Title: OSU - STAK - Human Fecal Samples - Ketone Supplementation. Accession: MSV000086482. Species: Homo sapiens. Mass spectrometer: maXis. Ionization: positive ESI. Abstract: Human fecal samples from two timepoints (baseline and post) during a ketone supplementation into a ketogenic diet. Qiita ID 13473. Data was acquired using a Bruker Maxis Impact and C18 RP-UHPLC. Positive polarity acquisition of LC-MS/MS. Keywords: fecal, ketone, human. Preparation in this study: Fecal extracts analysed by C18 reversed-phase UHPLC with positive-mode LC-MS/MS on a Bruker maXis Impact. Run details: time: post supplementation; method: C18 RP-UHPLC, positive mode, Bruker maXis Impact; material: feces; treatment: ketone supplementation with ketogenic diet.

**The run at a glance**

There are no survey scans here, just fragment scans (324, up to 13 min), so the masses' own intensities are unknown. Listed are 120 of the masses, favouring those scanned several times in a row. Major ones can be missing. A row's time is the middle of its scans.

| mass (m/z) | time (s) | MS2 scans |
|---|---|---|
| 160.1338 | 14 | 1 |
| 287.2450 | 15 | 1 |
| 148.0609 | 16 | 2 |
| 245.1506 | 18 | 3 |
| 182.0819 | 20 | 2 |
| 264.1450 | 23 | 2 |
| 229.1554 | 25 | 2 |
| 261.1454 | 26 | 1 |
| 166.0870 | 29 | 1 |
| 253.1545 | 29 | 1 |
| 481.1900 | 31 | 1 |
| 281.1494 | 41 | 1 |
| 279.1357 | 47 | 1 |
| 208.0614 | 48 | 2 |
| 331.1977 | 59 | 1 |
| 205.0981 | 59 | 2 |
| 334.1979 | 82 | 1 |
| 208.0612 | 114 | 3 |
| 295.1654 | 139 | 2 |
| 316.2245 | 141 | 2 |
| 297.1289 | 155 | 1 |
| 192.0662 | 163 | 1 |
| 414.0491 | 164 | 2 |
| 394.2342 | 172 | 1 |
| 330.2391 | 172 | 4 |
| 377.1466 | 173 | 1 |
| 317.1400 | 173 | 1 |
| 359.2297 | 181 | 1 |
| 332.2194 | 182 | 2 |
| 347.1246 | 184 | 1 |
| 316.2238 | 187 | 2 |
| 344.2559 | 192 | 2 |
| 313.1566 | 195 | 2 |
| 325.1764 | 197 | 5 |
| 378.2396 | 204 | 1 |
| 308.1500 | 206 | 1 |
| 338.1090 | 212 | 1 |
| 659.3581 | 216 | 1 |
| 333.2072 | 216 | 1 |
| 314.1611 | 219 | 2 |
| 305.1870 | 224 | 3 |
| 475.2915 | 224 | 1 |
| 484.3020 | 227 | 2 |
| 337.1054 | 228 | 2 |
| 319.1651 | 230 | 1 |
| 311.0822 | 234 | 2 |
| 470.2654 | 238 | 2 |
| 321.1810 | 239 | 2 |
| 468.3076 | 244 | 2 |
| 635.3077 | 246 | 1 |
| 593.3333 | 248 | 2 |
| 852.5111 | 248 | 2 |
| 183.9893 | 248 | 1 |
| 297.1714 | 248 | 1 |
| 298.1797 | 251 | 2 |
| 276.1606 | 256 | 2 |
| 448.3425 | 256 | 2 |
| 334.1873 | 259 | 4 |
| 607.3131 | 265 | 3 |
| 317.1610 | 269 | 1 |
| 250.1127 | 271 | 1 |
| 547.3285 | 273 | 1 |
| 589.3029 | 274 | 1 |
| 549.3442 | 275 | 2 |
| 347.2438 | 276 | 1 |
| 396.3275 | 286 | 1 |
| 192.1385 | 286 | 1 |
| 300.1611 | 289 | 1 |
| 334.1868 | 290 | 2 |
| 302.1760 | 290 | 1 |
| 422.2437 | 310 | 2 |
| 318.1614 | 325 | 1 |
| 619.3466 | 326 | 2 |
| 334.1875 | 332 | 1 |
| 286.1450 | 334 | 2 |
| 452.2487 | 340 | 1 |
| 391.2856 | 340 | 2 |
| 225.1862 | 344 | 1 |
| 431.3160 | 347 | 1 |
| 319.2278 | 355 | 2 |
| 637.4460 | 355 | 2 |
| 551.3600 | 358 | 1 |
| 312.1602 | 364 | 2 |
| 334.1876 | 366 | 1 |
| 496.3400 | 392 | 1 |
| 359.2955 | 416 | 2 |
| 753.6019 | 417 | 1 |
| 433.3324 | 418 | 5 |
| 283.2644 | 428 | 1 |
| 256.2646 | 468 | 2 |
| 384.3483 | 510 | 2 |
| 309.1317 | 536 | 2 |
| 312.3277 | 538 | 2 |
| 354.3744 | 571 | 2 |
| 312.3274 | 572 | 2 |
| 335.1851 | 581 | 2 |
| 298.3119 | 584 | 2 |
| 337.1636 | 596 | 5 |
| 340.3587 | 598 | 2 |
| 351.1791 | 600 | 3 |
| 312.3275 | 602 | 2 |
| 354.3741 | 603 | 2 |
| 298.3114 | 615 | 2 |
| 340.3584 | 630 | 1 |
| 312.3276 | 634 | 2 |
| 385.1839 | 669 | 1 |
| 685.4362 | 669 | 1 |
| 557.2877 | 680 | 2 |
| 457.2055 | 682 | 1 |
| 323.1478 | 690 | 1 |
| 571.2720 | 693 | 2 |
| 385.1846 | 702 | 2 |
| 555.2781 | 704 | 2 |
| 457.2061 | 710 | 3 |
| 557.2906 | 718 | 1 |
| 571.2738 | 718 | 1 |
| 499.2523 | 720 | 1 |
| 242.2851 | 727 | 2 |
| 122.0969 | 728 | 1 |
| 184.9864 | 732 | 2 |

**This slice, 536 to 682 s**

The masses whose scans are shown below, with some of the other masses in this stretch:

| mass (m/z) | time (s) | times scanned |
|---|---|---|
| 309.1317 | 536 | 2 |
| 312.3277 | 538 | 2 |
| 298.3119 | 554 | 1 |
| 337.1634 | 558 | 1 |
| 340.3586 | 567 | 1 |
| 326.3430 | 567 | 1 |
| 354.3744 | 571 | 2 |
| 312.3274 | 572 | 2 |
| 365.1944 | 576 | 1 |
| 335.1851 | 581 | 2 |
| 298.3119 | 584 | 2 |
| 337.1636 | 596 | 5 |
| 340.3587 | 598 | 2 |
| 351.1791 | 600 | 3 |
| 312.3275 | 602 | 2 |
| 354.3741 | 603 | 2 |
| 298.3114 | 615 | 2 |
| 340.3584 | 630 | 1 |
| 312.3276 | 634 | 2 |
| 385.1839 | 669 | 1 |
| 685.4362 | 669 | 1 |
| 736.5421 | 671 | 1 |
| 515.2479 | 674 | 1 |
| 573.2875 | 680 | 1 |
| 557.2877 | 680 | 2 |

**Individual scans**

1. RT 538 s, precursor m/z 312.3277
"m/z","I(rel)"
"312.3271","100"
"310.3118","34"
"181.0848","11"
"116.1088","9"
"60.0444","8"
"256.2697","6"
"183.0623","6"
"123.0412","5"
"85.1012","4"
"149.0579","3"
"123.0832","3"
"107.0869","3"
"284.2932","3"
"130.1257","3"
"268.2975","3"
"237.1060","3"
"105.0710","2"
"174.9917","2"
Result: Tentative composition C20H42NO+.

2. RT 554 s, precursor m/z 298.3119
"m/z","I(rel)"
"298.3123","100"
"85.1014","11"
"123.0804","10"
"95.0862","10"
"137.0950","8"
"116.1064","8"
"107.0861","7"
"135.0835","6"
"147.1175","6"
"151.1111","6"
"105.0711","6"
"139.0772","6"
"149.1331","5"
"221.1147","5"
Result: C19H40NO+; most likely C19H39NO as [M+H]+. No structure assigned.

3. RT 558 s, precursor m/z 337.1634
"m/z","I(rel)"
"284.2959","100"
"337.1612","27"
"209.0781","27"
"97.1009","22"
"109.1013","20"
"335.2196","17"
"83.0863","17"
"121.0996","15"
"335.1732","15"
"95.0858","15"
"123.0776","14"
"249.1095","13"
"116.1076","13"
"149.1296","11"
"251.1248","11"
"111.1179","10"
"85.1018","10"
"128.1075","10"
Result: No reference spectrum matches. No confident formula. Small ions: 111.1179 C8H15+, 109.1013 C8H13+, 97.1009 C7H13+, 95.0858 C7H11+, 85.1018 C6H13+, 83.0863 C6H11+.

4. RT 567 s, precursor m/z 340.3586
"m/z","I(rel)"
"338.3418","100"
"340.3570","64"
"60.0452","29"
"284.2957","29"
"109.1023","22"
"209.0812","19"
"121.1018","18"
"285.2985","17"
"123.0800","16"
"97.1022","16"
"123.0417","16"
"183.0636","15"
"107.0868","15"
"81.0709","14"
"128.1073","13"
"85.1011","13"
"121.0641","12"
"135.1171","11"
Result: Composition C22H46NO+; not identified further. A better scan would help confirm this.

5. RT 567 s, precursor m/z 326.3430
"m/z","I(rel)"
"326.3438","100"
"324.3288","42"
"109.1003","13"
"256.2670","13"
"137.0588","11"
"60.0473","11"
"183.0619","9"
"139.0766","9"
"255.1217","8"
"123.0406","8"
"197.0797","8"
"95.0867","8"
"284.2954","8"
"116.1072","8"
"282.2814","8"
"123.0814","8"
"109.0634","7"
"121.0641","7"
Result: Tentative composition C21H44NO+.

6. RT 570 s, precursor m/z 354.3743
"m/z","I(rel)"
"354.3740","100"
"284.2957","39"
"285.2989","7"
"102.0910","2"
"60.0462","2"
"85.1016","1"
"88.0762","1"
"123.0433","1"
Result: C23H48NO+; most likely C23H47NO as [M+H]+. No structure assigned. Estimated probability 0.97. Likely class: Fatty Acyls.
Peaks:
354.3740 precursor
284.2957 C18H38NO+ (C5H10 lost)
102.0910 C5H12NO+

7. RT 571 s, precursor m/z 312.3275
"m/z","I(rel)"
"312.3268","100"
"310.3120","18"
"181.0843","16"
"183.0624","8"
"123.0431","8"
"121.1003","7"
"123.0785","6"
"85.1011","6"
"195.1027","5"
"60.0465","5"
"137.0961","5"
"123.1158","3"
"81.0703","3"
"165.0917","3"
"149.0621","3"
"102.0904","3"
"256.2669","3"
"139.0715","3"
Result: Tentative composition C20H42NO+. A better scan would help confirm this.

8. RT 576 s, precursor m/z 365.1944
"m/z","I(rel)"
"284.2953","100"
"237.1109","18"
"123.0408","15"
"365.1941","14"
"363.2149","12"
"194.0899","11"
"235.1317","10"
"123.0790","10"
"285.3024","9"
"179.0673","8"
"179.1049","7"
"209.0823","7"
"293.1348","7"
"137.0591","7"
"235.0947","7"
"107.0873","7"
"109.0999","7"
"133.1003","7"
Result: Tentative composition C18H30NaO6+. This spectrum alone may not be enough to confirm it. Much of the strong signal is not assigned to this ion.

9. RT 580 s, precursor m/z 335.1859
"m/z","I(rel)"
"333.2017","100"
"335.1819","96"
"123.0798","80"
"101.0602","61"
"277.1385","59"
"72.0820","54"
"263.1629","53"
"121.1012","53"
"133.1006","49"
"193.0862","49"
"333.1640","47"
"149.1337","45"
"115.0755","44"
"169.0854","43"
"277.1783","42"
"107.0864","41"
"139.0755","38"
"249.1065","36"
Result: Tentative composition C17H28NaO5+. A better scan would help confirm this. Estimated probability 0.70.
Peaks:
335.1819 precursor
277.1783 C15H26NaO3+ (C2H2O2 lost)
263.1629 C14H24NaO3+ (C3H4O2 lost)
193.0862 C11H13O3+
169.0854 C9H13O3+
149.1337 C11H17+
139.0755 C8H11O2+
133.1006 C10H13+
123.0798 C8H11O+
121.1012 C9H13+
115.0755 C6H11O2+
107.0864 C8H11+
101.0602 C5H9O2+

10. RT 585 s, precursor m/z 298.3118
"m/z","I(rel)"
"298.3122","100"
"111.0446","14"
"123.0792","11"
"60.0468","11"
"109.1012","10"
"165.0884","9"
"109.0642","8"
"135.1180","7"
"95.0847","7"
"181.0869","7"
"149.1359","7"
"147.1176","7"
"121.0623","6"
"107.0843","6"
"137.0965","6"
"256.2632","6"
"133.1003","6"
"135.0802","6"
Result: Tentative composition C19H40NO+.

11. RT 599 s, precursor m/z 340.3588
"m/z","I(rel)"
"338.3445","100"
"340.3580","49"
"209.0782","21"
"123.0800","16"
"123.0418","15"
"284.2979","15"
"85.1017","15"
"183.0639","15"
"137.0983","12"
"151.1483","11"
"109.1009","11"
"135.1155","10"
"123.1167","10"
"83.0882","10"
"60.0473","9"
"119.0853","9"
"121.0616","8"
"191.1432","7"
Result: Tentative composition C22H46NO+. A better scan would help confirm this.

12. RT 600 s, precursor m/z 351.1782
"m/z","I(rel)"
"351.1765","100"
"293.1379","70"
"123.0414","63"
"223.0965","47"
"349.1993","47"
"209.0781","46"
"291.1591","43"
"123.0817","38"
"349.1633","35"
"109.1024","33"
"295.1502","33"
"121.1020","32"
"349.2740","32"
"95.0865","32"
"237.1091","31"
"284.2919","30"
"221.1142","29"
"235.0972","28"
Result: Tentative composition C17H28NaO6+. A better scan would help confirm this. Estimated probability 0.65.
Peaks:
351.1765 precursor
237.1091 C11H18NaO4+
223.0965 C12H15O4+
221.1142 C11H18NaO3+
209.0781 C9H14NaO4+
123.0817 C8H11O+
123.0414 C5H8NaO2+
121.1020 C9H13+
109.1024 C8H13+
95.0865 C7H11+

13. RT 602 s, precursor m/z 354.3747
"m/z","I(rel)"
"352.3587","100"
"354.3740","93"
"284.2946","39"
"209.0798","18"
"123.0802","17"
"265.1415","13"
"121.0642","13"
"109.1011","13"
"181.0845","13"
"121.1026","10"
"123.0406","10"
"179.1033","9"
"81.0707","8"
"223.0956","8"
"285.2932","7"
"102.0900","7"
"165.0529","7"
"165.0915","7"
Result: Tentative composition C23H48NO+.

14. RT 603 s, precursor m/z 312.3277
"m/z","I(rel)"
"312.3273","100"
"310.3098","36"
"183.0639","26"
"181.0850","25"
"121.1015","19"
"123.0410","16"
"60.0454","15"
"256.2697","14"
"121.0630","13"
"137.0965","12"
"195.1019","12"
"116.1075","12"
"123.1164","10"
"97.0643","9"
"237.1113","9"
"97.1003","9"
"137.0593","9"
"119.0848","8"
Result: C20H42NO+; most likely C20H41NO as [M+H]+. No structure assigned.

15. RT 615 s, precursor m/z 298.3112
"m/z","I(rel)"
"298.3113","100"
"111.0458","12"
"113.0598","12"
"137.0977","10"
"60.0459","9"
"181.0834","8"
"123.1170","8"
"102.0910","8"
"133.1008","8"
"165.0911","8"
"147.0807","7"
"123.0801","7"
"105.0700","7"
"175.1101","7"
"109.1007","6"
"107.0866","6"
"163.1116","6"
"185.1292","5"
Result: Tentative composition C19H40NO+. A better scan would help confirm this.

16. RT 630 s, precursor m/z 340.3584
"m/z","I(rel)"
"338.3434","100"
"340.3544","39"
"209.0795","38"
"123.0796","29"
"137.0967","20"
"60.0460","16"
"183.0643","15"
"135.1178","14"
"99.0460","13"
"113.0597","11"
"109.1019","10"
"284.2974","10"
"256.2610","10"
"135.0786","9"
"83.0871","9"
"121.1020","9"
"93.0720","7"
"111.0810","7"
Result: Composition C22H46NO+; not identified further.

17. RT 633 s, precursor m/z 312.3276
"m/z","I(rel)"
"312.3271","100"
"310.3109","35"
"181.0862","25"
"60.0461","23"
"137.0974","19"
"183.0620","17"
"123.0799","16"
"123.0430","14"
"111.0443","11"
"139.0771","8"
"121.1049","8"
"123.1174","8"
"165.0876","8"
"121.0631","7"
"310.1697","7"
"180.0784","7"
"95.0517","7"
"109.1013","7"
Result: Tentative composition C20H42NO+.

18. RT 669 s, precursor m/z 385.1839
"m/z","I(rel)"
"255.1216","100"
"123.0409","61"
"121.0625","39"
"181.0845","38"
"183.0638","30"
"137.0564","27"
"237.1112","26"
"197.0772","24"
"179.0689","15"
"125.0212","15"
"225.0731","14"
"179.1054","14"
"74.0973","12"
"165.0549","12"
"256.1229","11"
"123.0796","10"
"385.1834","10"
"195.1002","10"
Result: Tentative composition C17H30NaO8+. Estimated probability 0.60.
Peaks:
385.1834 precursor
237.1112 C11H18NaO4+
225.0731 C9H14NaO5+
195.1002 C9H16NaO3+
183.0638 C7H12NaO4+
181.0845 C8H14NaO3+
179.1054 C9H16NaO2+
179.0689 C8H12NaO3+
165.0549 C9H9O3+
125.0212 C4H6NaO3+
123.0409 C5H8NaO2+
121.0625 C6H10NaO+

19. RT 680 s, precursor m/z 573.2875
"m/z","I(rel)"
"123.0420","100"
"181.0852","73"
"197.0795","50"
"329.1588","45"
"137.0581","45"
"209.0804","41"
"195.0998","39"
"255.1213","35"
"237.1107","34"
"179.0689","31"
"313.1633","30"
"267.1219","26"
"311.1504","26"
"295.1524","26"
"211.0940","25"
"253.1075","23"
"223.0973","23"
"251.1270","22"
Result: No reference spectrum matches. Formula candidates: C26H46NaO12+ 0.09.

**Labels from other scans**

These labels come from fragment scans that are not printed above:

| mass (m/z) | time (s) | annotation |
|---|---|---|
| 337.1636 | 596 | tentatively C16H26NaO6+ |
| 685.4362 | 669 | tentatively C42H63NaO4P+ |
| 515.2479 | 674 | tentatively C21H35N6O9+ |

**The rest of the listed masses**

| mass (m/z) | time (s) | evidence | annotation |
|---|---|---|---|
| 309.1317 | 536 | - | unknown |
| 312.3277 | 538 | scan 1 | tentatively C20H42NO+ |
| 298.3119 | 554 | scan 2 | probably C19H39NO [M+H]+ |
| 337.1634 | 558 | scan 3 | unknown |
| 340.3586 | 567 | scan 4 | probably C22H46NO+ |
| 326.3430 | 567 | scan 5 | tentatively C21H44NO+ |
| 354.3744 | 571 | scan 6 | probably C23H47NO [M+H]+ |
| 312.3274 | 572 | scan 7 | tentatively C20H42NO+ |
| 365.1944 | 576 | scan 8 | tentatively C18H30NaO6+ (the spectrum may be mixed) |
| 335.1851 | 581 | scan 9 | tentatively C17H28NaO5+ |
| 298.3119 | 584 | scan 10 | tentatively C19H40NO+ |
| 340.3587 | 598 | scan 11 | tentatively C22H46NO+ |
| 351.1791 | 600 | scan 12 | tentatively C17H28NaO6+ |
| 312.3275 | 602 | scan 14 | probably C20H41NO [M+H]+ |
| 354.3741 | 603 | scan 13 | tentatively C23H48NO+ |
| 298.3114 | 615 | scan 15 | tentatively C19H40NO+ |
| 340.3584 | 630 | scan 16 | probably C22H46NO+ |
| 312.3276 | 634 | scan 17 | tentatively C20H42NO+ |
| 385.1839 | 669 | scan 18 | tentatively C17H30NaO8+ |
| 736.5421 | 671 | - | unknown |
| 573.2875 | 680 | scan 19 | unknown |
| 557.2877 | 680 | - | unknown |